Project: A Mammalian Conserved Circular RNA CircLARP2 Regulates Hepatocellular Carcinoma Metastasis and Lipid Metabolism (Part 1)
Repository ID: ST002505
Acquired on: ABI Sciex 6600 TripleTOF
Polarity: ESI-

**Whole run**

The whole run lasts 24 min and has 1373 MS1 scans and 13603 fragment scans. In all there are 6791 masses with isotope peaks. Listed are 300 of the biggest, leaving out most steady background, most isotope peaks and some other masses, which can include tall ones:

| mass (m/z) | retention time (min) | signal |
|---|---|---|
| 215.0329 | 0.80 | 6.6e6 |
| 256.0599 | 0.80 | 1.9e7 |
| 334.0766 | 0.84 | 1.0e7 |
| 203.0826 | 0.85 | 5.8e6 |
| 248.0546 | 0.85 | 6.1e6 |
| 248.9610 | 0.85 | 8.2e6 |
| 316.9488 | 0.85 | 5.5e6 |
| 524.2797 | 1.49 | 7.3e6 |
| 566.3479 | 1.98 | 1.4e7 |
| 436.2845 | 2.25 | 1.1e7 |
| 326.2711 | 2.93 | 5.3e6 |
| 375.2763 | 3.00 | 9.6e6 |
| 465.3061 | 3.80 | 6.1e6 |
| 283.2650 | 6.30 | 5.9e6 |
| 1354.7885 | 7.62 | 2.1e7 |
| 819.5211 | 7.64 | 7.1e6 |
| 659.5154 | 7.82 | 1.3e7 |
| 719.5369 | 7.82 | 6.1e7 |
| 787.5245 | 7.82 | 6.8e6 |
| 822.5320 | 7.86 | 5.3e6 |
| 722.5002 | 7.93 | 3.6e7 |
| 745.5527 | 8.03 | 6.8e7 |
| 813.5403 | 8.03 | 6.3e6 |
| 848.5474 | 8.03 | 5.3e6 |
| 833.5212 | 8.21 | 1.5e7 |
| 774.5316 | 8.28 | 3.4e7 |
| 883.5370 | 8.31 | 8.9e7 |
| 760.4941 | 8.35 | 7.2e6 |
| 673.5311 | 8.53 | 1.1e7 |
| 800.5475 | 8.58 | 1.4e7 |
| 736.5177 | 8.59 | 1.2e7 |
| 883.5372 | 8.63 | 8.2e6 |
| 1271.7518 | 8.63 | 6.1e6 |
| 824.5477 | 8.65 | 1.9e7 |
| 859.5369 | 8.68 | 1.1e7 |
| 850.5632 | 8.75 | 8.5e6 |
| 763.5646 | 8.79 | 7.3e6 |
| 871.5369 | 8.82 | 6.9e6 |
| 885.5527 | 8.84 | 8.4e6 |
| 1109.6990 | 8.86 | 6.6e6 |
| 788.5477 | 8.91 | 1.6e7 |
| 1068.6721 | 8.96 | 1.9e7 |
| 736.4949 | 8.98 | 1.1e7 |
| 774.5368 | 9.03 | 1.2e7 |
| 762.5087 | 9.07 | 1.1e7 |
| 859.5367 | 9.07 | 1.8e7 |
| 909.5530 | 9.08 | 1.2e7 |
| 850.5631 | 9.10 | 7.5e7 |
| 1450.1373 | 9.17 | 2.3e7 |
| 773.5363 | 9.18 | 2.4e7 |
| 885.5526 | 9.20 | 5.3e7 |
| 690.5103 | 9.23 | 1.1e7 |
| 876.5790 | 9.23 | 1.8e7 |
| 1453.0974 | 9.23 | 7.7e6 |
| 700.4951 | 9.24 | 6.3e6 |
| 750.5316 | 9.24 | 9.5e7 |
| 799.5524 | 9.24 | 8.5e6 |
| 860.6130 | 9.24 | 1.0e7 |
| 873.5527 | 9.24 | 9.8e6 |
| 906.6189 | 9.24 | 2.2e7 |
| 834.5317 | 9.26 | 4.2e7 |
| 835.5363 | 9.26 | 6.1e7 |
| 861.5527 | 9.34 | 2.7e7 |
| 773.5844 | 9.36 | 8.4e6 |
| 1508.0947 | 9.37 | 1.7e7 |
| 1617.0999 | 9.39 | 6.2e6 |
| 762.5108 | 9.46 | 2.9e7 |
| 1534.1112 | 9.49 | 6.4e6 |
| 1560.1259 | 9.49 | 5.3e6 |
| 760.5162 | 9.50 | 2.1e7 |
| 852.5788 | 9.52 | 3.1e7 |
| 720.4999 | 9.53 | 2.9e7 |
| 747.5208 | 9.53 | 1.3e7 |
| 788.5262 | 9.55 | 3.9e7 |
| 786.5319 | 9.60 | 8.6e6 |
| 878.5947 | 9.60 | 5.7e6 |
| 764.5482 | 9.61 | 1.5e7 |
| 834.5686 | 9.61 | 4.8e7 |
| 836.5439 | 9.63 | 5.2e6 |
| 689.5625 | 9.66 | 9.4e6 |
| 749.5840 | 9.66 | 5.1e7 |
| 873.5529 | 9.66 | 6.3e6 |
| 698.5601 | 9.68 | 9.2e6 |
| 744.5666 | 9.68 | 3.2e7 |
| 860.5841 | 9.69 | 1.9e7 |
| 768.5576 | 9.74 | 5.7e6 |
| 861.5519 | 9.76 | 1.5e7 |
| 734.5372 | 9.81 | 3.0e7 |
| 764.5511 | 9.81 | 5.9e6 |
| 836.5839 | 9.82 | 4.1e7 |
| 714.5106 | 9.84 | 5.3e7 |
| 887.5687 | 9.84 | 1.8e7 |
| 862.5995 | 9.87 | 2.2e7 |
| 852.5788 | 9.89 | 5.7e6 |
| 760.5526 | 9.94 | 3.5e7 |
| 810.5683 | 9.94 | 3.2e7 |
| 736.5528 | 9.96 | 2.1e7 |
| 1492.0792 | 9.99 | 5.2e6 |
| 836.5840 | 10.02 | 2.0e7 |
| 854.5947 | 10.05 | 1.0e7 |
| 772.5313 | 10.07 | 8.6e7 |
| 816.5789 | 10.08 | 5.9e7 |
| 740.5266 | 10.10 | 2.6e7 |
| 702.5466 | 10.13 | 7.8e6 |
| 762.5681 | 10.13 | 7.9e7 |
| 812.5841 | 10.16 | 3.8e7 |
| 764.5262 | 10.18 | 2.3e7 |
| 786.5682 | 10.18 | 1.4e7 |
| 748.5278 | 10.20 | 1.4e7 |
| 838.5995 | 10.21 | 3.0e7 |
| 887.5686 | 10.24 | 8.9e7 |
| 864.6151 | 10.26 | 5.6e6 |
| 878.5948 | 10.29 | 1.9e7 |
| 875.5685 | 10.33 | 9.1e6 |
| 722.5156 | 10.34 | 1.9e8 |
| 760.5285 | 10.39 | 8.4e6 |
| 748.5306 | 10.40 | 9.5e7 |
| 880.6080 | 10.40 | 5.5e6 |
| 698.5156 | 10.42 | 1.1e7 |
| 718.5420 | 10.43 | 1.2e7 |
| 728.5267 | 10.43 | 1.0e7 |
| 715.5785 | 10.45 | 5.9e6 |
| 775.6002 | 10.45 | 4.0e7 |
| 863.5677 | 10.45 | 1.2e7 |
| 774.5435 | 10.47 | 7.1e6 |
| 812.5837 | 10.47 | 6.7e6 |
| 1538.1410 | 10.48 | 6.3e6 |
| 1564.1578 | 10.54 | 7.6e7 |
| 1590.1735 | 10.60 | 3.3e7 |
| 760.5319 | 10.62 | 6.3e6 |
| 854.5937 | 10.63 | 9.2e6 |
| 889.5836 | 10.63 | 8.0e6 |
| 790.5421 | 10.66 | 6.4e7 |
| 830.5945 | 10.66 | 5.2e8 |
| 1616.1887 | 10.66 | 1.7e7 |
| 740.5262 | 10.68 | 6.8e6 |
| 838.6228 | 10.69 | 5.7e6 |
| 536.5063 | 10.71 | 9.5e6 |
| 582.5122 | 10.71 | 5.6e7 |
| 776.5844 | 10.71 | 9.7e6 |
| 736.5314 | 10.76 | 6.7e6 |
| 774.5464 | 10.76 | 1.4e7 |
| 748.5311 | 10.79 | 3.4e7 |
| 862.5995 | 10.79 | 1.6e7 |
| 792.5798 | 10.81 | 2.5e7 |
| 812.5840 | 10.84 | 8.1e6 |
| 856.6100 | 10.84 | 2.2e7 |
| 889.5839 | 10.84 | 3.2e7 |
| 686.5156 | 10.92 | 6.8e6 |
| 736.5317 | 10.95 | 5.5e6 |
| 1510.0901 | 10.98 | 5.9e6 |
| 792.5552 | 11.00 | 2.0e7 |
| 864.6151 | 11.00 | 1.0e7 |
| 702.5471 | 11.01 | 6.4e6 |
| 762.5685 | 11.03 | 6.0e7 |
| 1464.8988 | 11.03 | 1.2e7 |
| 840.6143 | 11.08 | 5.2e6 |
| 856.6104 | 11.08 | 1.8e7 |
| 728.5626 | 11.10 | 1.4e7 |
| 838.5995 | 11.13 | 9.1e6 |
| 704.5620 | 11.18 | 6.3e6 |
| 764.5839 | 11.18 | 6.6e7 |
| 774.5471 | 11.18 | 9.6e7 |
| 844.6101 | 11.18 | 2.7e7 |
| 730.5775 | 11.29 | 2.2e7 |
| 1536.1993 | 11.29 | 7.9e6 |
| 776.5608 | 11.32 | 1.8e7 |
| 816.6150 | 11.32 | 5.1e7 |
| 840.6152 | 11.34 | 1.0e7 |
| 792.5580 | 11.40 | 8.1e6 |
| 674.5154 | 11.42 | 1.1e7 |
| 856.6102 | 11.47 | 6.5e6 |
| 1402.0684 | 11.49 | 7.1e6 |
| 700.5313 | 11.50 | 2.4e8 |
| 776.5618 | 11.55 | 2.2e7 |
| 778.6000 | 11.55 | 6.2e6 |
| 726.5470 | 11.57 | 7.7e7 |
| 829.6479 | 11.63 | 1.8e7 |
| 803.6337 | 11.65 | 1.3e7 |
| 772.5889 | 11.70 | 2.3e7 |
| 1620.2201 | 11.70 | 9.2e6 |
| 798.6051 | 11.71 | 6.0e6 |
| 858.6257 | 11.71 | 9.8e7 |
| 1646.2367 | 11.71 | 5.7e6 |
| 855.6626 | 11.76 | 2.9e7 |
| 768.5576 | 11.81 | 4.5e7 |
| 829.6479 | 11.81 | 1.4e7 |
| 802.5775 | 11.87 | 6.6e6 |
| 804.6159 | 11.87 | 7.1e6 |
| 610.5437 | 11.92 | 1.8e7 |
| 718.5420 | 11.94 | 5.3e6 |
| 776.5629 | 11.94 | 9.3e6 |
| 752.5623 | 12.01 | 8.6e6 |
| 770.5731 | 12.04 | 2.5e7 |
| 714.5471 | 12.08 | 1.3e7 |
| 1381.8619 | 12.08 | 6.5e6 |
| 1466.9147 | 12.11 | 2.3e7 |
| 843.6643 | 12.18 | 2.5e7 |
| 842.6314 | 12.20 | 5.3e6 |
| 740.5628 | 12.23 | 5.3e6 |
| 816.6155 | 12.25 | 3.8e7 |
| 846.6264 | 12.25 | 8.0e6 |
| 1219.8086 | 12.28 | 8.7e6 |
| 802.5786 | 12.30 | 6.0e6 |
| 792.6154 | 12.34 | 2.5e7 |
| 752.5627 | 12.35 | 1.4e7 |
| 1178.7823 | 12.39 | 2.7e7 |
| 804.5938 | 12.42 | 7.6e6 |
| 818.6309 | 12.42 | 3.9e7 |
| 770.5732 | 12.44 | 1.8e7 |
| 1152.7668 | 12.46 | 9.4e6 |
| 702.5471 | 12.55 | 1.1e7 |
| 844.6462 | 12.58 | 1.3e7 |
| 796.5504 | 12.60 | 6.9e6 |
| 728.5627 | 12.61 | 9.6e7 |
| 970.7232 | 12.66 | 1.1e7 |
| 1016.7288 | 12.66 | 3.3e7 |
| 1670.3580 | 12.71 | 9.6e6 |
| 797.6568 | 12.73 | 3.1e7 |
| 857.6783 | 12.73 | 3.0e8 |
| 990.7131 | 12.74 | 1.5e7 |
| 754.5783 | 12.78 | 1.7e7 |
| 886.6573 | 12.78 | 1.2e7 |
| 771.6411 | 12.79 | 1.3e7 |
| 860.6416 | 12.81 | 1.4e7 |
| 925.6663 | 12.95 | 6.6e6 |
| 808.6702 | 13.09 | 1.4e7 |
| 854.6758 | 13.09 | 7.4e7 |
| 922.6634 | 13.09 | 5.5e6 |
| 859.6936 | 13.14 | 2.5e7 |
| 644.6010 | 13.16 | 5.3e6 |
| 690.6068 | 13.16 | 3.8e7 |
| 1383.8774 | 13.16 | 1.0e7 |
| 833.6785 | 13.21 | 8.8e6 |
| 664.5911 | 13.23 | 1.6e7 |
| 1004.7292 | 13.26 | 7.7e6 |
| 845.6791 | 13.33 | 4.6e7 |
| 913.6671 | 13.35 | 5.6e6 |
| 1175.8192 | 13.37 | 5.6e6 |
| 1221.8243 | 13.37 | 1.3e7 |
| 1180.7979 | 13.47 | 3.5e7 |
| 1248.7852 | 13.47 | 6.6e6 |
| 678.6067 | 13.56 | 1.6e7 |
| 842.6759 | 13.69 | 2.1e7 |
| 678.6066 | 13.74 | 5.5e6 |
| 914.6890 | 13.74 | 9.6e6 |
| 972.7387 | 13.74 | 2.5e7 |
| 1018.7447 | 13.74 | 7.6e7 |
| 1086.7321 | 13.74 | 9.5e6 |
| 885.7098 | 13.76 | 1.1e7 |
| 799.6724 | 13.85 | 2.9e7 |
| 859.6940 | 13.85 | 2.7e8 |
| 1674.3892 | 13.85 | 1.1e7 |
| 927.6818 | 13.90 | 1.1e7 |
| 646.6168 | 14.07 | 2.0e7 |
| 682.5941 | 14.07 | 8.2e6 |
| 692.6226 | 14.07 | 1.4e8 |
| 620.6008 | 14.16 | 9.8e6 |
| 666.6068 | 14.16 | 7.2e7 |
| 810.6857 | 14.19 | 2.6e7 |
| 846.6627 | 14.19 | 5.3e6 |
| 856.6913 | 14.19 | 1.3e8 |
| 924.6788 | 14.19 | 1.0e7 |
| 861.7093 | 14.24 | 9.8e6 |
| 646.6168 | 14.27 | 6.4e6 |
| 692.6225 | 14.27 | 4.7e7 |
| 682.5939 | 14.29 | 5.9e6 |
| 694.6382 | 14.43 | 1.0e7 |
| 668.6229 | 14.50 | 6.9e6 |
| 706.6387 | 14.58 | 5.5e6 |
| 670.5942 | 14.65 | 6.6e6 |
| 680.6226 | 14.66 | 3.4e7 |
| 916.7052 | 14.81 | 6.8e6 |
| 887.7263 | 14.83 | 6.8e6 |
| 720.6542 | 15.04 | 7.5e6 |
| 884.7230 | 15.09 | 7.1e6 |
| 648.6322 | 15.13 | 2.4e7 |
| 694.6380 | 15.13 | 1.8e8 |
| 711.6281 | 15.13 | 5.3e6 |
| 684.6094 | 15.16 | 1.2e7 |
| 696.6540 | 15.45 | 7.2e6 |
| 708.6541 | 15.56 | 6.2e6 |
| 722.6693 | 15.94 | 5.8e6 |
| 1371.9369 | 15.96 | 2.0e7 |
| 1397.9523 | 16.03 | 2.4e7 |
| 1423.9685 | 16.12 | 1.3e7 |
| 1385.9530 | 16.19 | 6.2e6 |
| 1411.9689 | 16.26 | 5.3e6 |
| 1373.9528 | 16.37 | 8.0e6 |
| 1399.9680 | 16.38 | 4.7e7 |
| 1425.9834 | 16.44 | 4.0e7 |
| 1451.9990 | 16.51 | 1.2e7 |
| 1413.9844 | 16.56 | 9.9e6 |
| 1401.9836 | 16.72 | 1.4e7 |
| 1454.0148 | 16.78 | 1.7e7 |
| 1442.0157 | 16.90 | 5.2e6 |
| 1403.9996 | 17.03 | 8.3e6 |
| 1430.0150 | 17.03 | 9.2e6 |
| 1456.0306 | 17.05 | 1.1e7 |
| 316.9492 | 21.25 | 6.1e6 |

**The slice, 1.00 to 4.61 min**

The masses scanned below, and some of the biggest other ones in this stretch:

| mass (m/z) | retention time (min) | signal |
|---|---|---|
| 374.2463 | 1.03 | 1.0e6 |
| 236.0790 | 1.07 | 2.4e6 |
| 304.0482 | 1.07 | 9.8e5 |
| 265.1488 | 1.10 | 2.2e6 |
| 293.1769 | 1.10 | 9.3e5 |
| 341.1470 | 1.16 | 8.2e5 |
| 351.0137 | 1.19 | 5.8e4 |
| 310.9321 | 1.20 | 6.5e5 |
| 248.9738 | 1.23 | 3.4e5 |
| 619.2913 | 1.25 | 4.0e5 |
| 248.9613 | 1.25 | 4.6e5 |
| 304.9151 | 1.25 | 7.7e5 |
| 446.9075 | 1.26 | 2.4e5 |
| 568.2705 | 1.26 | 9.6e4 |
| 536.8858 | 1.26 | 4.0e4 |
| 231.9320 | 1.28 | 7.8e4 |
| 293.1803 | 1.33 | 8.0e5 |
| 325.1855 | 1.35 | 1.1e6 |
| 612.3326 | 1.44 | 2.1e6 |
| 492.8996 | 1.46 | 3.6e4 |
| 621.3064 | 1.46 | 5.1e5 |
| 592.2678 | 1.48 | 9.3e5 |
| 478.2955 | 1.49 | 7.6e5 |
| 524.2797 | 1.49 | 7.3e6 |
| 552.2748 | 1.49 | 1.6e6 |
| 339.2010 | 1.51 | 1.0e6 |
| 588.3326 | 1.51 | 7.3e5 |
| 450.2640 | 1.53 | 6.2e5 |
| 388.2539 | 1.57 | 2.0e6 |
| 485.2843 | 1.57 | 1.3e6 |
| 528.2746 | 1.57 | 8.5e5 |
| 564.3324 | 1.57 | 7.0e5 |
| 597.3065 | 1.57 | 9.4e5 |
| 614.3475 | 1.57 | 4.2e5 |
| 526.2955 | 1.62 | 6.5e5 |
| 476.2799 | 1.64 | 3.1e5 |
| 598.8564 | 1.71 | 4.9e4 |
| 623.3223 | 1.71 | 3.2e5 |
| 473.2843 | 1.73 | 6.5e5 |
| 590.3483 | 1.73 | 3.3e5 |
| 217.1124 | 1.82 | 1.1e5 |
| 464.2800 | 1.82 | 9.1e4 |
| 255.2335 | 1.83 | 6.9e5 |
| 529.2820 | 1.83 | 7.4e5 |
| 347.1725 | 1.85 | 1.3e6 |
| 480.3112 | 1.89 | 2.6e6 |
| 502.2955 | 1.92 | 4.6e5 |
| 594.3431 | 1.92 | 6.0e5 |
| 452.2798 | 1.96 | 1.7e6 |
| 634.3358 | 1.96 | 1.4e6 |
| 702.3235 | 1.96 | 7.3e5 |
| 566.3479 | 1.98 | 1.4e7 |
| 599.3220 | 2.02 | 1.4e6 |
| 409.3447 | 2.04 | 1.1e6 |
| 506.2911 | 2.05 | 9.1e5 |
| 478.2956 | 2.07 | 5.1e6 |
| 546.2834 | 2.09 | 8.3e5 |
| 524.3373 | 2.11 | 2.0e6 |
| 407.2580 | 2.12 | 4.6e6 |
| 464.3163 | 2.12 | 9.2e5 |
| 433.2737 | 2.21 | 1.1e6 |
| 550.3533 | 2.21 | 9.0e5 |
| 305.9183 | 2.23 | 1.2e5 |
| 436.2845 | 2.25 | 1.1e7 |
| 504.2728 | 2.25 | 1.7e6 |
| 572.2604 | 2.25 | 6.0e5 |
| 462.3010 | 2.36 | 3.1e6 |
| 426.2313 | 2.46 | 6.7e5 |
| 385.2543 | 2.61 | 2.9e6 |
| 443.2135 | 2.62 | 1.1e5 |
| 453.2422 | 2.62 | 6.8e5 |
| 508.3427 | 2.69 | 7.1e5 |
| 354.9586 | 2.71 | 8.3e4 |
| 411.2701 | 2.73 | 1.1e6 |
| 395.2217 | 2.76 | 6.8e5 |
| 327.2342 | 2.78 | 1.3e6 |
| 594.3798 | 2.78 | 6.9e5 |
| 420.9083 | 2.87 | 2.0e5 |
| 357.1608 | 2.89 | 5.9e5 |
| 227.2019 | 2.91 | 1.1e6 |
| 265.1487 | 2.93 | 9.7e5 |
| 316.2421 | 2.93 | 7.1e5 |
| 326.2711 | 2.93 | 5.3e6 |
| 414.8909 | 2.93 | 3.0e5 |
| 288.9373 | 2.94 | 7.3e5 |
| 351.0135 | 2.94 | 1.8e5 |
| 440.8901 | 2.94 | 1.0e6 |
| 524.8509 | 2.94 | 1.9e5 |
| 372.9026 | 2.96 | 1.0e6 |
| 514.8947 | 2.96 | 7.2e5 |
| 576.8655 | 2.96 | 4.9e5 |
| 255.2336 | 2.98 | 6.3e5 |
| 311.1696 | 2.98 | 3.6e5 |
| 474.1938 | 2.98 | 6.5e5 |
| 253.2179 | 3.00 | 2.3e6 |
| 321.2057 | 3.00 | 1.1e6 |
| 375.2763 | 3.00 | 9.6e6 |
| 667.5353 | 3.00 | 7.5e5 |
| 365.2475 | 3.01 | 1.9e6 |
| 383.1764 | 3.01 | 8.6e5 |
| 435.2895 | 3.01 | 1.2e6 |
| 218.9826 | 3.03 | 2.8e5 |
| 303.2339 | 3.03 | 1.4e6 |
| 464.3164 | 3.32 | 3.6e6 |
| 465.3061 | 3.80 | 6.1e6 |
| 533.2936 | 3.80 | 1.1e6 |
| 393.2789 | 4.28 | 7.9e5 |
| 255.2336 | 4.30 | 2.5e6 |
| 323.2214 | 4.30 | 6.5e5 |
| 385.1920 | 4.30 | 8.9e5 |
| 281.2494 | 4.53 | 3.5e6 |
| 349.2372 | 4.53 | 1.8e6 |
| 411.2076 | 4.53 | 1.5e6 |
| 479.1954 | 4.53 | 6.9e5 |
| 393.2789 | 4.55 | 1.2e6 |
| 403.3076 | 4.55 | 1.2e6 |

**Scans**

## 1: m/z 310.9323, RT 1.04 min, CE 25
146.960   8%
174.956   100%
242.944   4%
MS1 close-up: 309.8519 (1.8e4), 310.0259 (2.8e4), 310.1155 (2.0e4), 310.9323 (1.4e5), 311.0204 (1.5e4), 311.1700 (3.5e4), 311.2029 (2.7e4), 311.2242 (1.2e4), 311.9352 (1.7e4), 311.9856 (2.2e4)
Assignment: Reads as inorganic or metal-containing ion. Estimated probability 0.80.

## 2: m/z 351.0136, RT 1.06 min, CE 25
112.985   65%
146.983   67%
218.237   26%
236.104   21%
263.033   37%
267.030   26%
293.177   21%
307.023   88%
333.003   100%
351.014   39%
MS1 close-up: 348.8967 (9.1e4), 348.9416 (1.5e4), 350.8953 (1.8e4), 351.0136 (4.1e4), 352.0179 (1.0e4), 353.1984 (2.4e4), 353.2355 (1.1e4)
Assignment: Likely formula C16H10O8 ([M+Na-2H]-, ion C16H8NaO8-). Another ion of the same compound would help confirm this. Estimated probability 0.89.
Peak assignments: 263.033 C14H8NaO4- (C2O4 lost); 307.023 C15H8NaO6- (CO2 lost); 351.014 precursor

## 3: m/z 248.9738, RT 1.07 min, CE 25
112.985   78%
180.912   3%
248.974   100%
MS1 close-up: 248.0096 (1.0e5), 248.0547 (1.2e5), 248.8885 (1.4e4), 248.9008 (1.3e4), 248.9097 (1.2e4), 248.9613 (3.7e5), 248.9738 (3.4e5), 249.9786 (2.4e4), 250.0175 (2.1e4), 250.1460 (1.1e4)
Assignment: Reads as inorganic or metal-containing ion. Estimated probability 0.80. The spectrum may be mixed.

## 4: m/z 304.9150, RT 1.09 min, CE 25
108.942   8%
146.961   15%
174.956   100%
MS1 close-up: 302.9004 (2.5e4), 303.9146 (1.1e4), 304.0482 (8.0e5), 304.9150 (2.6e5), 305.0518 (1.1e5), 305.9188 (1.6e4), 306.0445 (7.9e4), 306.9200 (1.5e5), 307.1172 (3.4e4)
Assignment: Reads as inorganic or metal-containing ion. Estimated probability 0.80.

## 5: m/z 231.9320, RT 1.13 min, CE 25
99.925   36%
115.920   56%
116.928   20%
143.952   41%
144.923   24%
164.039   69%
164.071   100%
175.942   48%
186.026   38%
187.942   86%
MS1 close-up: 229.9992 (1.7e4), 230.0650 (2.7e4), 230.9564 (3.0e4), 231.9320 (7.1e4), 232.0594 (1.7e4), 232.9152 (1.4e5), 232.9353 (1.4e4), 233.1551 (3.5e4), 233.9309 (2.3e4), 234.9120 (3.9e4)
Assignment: Reads as inorganic or metal-containing ion. Estimated probability 0.80.

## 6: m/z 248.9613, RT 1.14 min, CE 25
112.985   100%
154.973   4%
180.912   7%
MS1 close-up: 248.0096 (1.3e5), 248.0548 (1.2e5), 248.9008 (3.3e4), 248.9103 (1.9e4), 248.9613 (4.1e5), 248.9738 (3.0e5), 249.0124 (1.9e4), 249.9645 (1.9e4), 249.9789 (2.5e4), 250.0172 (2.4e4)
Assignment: Reads as inorganic or metal-containing ion. This scan alone may not settle the call. Estimated probability 0.78.

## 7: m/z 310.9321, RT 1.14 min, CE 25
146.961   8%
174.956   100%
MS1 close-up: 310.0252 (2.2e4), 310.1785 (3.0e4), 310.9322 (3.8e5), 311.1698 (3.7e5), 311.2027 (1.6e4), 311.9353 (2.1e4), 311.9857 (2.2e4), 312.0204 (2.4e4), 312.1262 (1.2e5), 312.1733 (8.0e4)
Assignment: Reads as inorganic or metal-containing ion. Estimated probability 0.80. The spectrum may be mixed.

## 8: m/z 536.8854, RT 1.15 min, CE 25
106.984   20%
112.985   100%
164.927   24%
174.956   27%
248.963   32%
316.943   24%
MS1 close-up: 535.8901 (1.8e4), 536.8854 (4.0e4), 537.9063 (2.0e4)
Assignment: Reads as inorganic or metal-containing ion. Estimated probability 0.80.

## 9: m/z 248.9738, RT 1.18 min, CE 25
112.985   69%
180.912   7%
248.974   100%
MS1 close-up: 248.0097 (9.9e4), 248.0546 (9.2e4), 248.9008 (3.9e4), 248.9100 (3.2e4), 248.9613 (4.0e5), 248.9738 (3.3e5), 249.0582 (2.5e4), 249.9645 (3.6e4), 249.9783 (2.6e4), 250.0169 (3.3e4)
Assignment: Reads as inorganic or metal-containing ion. This scan alone may not settle the call. Estimated probability 0.78. The spectrum may be mixed.

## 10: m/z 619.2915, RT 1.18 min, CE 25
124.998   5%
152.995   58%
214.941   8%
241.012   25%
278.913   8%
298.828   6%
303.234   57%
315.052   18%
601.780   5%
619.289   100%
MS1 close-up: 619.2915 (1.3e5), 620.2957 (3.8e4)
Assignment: Tentative composition C29H48O12P-. The call may need more than this one scan. Estimated probability 0.74.
Peak assignments: 152.995 C3H6O5P-; 241.012 C6H10O8P-; 303.234 C20H31O2-; 315.052 C16H11O7-; 619.289 precursor

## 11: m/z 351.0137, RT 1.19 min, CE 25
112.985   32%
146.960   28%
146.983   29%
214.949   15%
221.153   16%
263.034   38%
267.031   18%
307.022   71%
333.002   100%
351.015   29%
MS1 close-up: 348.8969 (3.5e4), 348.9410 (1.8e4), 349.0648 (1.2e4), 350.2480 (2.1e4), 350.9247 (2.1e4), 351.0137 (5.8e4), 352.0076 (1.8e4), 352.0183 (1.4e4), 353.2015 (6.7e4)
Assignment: The ion is C16H8NaO8-. Another ion of the same compound would help confirm this.

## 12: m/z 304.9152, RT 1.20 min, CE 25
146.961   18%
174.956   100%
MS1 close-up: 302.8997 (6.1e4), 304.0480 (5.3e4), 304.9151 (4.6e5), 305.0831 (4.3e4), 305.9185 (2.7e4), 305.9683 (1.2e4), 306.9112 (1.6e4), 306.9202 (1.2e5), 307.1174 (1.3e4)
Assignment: Reads as inorganic or metal-containing ion. This scan alone may not settle the call. Estimated probability 0.78.

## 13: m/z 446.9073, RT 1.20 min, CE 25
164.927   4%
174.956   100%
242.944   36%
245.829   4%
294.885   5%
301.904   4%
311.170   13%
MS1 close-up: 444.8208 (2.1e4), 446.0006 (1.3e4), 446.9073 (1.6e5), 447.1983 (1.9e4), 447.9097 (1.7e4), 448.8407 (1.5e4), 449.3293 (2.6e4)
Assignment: Reads as inorganic or metal-containing ion. Estimated probability 0.80.

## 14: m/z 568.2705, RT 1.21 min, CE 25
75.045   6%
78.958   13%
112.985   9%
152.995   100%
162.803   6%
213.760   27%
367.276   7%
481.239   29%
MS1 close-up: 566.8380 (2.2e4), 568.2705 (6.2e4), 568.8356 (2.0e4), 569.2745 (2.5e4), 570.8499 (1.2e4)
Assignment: A weak lead: LPS 22:6, C28H44NO9P, [M-H]-. This scan alone may not settle the call. Estimated probability 0.62.
Peak assignments: 75.045 C3H7O2-; 152.995 C3H6O5P-; 481.239 C25H38O7P- (C3H5NO2 lost)

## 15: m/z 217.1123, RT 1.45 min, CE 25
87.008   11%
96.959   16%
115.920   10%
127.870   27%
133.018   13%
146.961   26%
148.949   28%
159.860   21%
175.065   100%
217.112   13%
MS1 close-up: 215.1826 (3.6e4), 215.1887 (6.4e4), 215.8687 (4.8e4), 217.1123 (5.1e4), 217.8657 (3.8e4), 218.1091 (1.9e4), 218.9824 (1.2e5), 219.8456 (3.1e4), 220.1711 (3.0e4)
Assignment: Precursor loses C3H6 to 175.065. No formula scored well. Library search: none.

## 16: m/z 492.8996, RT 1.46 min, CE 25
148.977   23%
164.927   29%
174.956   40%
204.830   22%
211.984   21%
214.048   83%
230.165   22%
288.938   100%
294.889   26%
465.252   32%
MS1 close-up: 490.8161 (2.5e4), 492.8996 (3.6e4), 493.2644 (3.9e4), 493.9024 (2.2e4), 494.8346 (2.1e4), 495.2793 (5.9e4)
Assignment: Reads as inorganic or metal-containing ion. Estimated probability 0.65. The spectrum may be mixed.

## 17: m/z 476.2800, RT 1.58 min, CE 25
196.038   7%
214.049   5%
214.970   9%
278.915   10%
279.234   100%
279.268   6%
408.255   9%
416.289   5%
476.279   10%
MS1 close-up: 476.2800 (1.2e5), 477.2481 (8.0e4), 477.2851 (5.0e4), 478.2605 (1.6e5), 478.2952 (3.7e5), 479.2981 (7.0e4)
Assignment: Fragments are those of a lysophosphatidylethanolamine. Mass fits LPE 18:2, C23H44NO7P, as [M-H]-.
Peak assignments: 196.038 C5H11NO5P-; 214.049 C5H13NO6P-; 279.234 C18H31O2-; 476.279 precursor

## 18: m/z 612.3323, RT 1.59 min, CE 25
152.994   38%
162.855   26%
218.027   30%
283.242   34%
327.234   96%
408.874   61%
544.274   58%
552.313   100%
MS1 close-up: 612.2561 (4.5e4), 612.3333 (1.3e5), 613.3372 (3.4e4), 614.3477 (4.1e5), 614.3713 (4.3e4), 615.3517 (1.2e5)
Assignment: Level 3: LPC 22:6 | C30H50NO7P | [M+HCOO]-.
Peak assignments: 327.234 C22H31O2-

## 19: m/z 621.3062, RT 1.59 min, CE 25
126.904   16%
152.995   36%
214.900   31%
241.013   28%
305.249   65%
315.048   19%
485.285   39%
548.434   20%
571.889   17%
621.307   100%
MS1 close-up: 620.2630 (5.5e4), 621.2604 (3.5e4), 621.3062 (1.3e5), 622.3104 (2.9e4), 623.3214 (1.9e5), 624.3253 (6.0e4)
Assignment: lysophosphatidylinositol; LPI 20:3; C29H51O12P; [M-H]-. The chain is known only by its carbons and double bonds.
Peak assignments: 152.995 C3H6O5P-; 241.013 C6H10O8P-; 305.249 C20H33O2-; 621.307 precursor

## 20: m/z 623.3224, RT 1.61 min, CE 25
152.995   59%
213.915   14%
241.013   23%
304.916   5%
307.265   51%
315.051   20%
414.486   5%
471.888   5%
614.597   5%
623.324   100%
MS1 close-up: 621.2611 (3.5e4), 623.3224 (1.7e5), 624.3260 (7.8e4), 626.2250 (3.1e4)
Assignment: LPI 20:2, C29H53O12P, [M-H]-; lysophosphatidylinositol by its class-specific fragments.
Peak assignments: 152.995 C3H6O5P-; 241.013 C6H10O8P-; 307.265 C20H35O2-; 315.051 C16H11O7-; 623.324 precursor

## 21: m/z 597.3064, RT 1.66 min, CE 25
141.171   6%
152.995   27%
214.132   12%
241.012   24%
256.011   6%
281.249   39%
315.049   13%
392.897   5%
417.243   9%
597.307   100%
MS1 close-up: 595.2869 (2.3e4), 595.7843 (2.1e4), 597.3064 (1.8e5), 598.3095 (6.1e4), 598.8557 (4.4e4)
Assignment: Level 3: LPI 18:1 | C27H51O12P | [M-H]-.
Peak assignments: 152.995 C3H6O5P-; 241.012 C6H10O8P-; 281.249 C18H33O2-; 315.049 C9H16O10P-; 417.243 C21H38O6P-; 597.307 precursor

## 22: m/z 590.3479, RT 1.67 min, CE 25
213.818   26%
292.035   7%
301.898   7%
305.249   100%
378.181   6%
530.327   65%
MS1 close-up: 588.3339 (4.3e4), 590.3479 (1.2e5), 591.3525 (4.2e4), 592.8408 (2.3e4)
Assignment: [M+HCOO]- of LPC 20:3, C28H52NO7P (rule-based lipid annotation).
Peak assignments: 305.249 C20H33O2-; 530.327 C27H49NO7P- (C2H4O2 lost)

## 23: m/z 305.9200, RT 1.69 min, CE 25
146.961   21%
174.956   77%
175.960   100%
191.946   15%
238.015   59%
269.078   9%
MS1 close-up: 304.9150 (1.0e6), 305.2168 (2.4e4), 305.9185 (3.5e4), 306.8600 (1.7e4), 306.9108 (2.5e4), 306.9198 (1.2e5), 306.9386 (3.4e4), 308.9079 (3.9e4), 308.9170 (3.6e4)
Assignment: Reads as inorganic or metal-containing ion. Estimated probability 0.80.

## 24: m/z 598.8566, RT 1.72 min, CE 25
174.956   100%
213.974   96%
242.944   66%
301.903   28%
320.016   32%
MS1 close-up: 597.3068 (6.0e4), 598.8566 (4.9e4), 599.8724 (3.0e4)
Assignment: Reads as inorganic or metal-containing ion. Estimated probability 0.65.

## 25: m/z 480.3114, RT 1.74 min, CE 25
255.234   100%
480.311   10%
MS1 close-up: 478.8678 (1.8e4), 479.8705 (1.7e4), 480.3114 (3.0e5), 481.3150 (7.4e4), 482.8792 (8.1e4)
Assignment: The ion is C23H47NO7P-. Estimated probability 1.00.
Peak assignments: 255.234 C16H31O2-; 480.311 precursor

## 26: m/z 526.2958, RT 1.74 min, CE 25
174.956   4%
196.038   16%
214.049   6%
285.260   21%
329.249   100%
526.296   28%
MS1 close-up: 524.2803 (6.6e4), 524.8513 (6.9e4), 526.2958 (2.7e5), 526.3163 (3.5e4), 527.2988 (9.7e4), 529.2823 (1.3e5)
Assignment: Fragments are those of a lysophosphatidylethanolamine. Mass fits LPE 22:5, C27H46NO7P, as [M-H]-.
Peak assignments: 196.038 C5H11NO5P-; 214.049 C5H13NO6P-; 285.260 C21H33-; 329.249 C22H33O2-; 526.296 precursor

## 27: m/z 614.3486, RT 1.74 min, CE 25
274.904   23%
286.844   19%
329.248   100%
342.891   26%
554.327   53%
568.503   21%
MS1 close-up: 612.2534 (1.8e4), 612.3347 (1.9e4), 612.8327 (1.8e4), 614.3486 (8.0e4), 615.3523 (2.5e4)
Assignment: Lipid: LPC 22:5 (C30H52NO7P, [M+HCOO]-).
Peak assignments: 554.327 C29H49NO7P- (C2H4O2 lost)

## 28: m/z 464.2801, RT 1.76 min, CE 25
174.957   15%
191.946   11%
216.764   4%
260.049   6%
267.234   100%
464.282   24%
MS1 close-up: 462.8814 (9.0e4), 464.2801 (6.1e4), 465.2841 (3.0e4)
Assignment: Candidate ion formulas, none certain: C22H43NO7P-, score 0.42. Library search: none.

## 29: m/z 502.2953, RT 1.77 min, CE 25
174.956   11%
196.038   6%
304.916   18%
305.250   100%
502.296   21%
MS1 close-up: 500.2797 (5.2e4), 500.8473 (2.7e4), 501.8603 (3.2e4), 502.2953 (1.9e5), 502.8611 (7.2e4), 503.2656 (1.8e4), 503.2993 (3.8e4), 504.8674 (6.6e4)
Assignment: lysophosphatidylethanolamine; LPE 20:3; C25H46NO7P; [M-H]-.
Peak assignments: 196.038 C5H11NO5P-; 305.250 C20H33O2-; 502.296 precursor

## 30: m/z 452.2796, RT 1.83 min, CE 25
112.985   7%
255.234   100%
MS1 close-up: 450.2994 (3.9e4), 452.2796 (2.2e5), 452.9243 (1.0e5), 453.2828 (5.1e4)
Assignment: [M-H]- of LPE 16:0, C21H44NO7P (rule-based lipid annotation).
Peak assignments: 255.234 C16H31O2-

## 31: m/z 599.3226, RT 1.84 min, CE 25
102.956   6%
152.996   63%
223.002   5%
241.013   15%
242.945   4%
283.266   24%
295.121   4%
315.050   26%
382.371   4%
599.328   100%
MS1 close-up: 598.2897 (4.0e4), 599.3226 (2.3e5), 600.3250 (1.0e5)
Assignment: Level 3: LPI 18:0 | C27H53O12P | [M-H]-.
Peak assignments: 152.996 C3H6O5P-; 223.002 C6H8O7P-; 241.013 C6H10O8P-; 283.266 C18H35O2-; 315.050 C9H16O10P-; 599.328 precursor

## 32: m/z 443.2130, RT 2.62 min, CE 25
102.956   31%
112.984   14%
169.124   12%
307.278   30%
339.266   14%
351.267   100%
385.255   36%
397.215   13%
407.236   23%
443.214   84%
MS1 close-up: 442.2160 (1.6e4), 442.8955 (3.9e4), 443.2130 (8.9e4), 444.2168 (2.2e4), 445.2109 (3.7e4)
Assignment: Precursor loses HCl to 407.236. No formula scored well. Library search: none.

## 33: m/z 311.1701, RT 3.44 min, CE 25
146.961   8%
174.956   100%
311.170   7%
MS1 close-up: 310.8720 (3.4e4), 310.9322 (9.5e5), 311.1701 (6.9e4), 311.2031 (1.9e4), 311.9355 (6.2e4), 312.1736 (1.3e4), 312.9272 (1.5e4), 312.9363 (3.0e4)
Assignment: Tentative composition C17H27O3S-. The call may need more than this one scan. Some main peaks are unassigned, so the spectrum may be mixed. The spectrum may be mixed.

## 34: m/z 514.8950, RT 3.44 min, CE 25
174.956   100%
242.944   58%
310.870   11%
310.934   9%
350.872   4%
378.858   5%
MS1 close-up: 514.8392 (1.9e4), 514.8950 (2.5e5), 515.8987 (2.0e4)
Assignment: Reads as inorganic or metal-containing ion. Estimated probability 0.80.

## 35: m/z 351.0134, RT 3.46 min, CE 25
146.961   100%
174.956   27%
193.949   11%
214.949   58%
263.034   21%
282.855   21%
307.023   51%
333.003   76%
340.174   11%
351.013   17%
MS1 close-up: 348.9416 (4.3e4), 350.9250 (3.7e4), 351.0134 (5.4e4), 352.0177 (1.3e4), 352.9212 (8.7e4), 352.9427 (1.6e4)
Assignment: The ion is C16H8NaO8-. Another ion of the same compound would help confirm this. Some main peaks are unassigned, so the spectrum may be mixed.

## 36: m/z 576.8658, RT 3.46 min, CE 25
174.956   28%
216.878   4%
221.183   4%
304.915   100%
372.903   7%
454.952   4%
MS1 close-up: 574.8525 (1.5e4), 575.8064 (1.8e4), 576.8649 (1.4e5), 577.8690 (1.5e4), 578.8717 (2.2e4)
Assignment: Reads as inorganic or metal-containing ion. Estimated probability 0.80.

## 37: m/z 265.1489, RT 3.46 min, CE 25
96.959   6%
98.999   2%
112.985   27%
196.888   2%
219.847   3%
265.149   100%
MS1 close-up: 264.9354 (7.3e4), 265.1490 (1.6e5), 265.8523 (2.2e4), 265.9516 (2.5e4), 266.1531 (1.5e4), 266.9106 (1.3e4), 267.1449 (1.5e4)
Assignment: Tentative composition C12H25O4S-.

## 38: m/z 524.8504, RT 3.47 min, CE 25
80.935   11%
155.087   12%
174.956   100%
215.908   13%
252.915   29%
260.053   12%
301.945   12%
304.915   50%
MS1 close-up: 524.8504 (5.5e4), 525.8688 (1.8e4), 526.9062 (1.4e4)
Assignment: Reads as inorganic or metal-containing ion. Estimated probability 0.80.

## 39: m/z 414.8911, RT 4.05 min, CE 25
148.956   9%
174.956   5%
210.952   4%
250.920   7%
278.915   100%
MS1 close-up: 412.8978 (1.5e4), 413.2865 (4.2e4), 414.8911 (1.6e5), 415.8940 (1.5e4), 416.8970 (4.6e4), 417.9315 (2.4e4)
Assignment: Reads as inorganic or metal-containing ion. Estimated probability 0.80.

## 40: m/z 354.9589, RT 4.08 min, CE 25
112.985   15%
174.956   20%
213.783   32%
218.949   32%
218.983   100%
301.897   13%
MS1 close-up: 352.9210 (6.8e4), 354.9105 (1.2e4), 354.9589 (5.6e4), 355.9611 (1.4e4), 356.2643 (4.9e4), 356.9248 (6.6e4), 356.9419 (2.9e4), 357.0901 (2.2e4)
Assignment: Reads as inorganic or metal-containing ion. Estimated probability 0.80.

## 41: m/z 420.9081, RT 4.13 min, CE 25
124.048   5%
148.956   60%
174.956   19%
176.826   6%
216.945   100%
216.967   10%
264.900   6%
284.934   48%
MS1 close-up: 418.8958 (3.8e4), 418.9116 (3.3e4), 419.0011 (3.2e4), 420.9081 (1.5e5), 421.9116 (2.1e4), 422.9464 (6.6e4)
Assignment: Reads as inorganic or metal-containing ion. Estimated probability 0.80.

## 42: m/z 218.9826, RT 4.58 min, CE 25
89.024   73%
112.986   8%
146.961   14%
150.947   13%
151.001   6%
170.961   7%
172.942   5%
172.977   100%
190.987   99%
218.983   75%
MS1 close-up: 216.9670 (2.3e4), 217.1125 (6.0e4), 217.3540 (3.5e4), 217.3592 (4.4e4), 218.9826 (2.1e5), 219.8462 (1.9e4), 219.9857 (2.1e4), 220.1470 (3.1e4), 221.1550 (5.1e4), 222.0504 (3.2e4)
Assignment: Reads as inorganic or metal-containing ion. Estimated probability 0.80.

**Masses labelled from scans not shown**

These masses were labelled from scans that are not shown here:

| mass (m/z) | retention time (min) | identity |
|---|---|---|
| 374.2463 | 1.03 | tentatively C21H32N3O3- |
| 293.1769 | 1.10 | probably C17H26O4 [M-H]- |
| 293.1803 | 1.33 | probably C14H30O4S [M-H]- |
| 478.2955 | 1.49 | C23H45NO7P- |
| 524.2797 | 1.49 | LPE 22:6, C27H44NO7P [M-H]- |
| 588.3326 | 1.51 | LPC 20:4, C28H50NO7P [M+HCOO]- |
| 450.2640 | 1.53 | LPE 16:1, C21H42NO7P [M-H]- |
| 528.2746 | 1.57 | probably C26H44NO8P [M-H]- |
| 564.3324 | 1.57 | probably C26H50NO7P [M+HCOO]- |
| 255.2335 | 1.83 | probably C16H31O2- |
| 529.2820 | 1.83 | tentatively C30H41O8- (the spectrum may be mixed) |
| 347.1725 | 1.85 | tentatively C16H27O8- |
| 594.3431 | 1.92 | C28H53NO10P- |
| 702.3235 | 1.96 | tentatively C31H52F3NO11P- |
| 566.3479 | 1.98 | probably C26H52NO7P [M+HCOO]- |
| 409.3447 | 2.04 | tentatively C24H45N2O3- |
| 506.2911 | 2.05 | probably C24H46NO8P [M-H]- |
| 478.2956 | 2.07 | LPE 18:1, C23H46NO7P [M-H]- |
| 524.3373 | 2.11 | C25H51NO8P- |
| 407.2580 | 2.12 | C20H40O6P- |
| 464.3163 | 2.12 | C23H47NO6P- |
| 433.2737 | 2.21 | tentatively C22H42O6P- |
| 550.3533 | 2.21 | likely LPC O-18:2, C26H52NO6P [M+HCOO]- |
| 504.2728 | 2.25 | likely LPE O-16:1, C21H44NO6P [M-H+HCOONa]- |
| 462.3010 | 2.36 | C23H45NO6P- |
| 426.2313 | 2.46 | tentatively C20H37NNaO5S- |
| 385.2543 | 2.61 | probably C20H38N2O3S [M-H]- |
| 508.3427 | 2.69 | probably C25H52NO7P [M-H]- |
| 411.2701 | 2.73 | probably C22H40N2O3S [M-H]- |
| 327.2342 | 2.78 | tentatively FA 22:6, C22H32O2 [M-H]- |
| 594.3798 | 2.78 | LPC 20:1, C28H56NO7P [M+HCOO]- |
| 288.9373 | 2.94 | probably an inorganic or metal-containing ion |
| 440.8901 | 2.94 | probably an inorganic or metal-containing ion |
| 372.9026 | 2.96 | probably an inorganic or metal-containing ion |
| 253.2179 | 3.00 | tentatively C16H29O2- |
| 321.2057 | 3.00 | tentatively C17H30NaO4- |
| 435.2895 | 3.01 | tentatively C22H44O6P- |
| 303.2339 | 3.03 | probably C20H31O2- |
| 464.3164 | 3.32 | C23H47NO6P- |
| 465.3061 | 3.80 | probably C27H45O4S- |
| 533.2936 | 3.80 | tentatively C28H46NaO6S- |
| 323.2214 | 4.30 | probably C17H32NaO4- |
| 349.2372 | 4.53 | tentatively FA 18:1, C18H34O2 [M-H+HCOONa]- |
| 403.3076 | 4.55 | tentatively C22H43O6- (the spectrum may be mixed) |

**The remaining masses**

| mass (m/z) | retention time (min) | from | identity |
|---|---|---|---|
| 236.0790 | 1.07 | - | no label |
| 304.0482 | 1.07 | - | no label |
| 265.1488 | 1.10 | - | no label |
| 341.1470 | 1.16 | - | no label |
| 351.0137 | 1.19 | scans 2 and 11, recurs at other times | probably C16H10O8 [M+Na-2H]- (perhaps background, or a peak's tail) |
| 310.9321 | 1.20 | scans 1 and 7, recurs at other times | probably an inorganic or metal-containing ion (perhaps background, or a peak's tail) |
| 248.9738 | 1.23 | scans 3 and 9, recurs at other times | probably an inorganic or metal-containing ion (perhaps background, or a peak's tail) |
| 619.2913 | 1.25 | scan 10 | tentatively C29H48O12P- |
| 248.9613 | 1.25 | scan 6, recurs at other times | probably an inorganic or metal-containing ion (perhaps background, or a peak's tail) |
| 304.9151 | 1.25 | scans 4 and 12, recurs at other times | probably an inorganic or metal-containing ion (perhaps background, or a peak's tail) |
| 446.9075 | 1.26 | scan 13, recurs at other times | probably an inorganic or metal-containing ion (perhaps background, or a peak's tail) |
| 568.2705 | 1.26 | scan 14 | tentatively LPS 22:6, C28H44NO9P [M-H]- |
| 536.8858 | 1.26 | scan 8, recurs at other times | probably an inorganic or metal-containing ion (perhaps background, or a peak's tail) |
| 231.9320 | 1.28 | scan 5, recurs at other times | probably an inorganic or metal-containing ion (perhaps background, or a peak's tail) |
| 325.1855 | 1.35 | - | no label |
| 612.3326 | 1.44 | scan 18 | LPC 22:6, C30H50NO7P [M+HCOO]- |
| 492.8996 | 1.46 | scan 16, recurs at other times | probably an inorganic or metal-containing ion (perhaps background, or a peak's tail) |
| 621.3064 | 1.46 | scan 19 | LPI 20:3, C29H51O12P [M-H]- |
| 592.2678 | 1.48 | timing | probably [M-H+HCOONa]- of the molecule that gives 524.2797 (LPE 22:6) |
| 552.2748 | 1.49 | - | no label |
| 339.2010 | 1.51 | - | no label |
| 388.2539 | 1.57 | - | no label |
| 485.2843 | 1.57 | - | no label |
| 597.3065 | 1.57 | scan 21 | LPI 18:1, C27H51O12P [M-H]- |
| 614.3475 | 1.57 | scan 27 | LPC 22:5, C30H52NO7P [M+HCOO]- |
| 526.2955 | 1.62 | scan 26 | LPE 22:5, C27H46NO7P [M-H]- |
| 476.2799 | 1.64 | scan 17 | LPE 18:2, C23H44NO7P [M-H]- |
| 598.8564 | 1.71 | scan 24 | probably an inorganic or metal-containing ion |
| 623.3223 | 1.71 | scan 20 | LPI 20:2, C29H53O12P [M-H]- |
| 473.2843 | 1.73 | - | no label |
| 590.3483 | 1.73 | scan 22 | LPC 20:3, C28H52NO7P [M+HCOO]- |
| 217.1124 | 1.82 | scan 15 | no label |
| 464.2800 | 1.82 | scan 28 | no label |
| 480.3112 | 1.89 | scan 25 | C23H47NO7P- |
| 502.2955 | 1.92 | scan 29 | LPE 20:3, C25H46NO7P [M-H]- |
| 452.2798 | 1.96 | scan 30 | LPE 16:0, C21H44NO7P [M-H]- |
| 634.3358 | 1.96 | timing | probably [M+HCOO+HCOONa]- of the molecule that gives 566.3479 (C26H52NO7P) |
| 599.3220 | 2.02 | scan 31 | LPI 18:0, C27H53O12P [M-H]- |
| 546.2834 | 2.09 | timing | probably [M-H+HCOONa]- of the molecule that gives 478.2956 (LPE 18:1) |
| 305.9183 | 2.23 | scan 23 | probably an inorganic or metal-containing ion |
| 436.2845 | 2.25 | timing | probably [M-H]- of the molecule that gives 504.2728 (likely LPE O-16:1) |
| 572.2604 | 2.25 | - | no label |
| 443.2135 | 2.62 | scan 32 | no label |
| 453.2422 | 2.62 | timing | probably [M-H+HCOONa]- of the molecule that gives 385.2543 (C20H38N2O3S) |
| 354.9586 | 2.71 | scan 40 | probably an inorganic or metal-containing ion |
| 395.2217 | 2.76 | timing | probably [M-H+HCOONa]- of the molecule that gives 327.2342 (tentatively FA 22:6) |
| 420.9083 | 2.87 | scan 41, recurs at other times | probably an inorganic or metal-containing ion (perhaps background, or a peak's tail) |
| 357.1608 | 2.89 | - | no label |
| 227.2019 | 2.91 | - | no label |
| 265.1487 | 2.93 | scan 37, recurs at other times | tentatively C12H25O4S- (perhaps background, or a peak's tail) |
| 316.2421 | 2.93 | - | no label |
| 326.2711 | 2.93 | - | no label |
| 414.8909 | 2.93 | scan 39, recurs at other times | probably an inorganic or metal-containing ion (perhaps background, or a peak's tail) |
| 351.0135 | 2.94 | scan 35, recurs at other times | probably C16H8NaO8- (the spectrum may be mixed) (perhaps background, or a peak's tail) |
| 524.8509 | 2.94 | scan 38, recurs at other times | probably an inorganic or metal-containing ion (perhaps background, or a peak's tail) |
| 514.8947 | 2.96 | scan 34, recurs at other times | probably an inorganic or metal-containing ion (perhaps background, or a peak's tail) |
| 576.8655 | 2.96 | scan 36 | probably an inorganic or metal-containing ion |
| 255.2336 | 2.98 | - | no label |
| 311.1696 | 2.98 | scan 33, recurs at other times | tentatively C17H27O3S- (the spectrum may be mixed) (perhaps background, or a peak's tail) |
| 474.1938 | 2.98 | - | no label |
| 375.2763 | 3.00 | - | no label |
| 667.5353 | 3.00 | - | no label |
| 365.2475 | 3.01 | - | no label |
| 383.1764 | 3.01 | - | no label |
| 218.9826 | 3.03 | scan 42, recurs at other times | probably an inorganic or metal-containing ion (perhaps background, or a peak's tail) |
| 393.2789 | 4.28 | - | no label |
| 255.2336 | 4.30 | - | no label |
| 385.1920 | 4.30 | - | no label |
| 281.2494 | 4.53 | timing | probably [M-H]- of the molecule that gives 349.2372 (tentatively FA 18:1) |
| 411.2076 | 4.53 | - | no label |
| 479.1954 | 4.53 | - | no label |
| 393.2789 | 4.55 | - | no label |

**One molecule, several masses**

- At 1.49 min, 2 masses probably come from one molecule, LPE 22:6 (C27H44NO7P): 524.2797 [M-H]- and 592.2678 [M-H+HCOONa]-.
- At 1.98 min, 2 masses probably come from one molecule, C26H52NO7P: 566.3479 [M+HCOO]- and 634.3358 [M+HCOO+HCOONa]-.
- At 2.07 min, 2 masses probably come from one molecule, LPE 18:1 (C23H46NO7P): 478.2956 [M-H]- and 546.2834 [M-H+HCOONa]-.
- At 2.25 min, 2 masses probably come from one molecule, likely LPE O-16:1 (C21H44NO6P): 504.2728 [M-H+HCOONa]- and 436.2845 [M-H]-.
- At 2.61 min, 2 masses probably come from one molecule, C20H38N2O3S: 385.2543 [M-H]- and 453.2422 [M-H+HCOONa]-.
- At 2.78 min, 2 masses probably come from one molecule, tentatively FA 22:6 (C22H32O2): 327.2342 [M-H]- and 395.2217 [M-H+HCOONa]-.
- At 4.53 min, 2 masses probably come from one molecule, tentatively FA 18:1 (C18H34O2): 349.2372 [M-H+HCOONa]- and 281.2494 [M-H]-.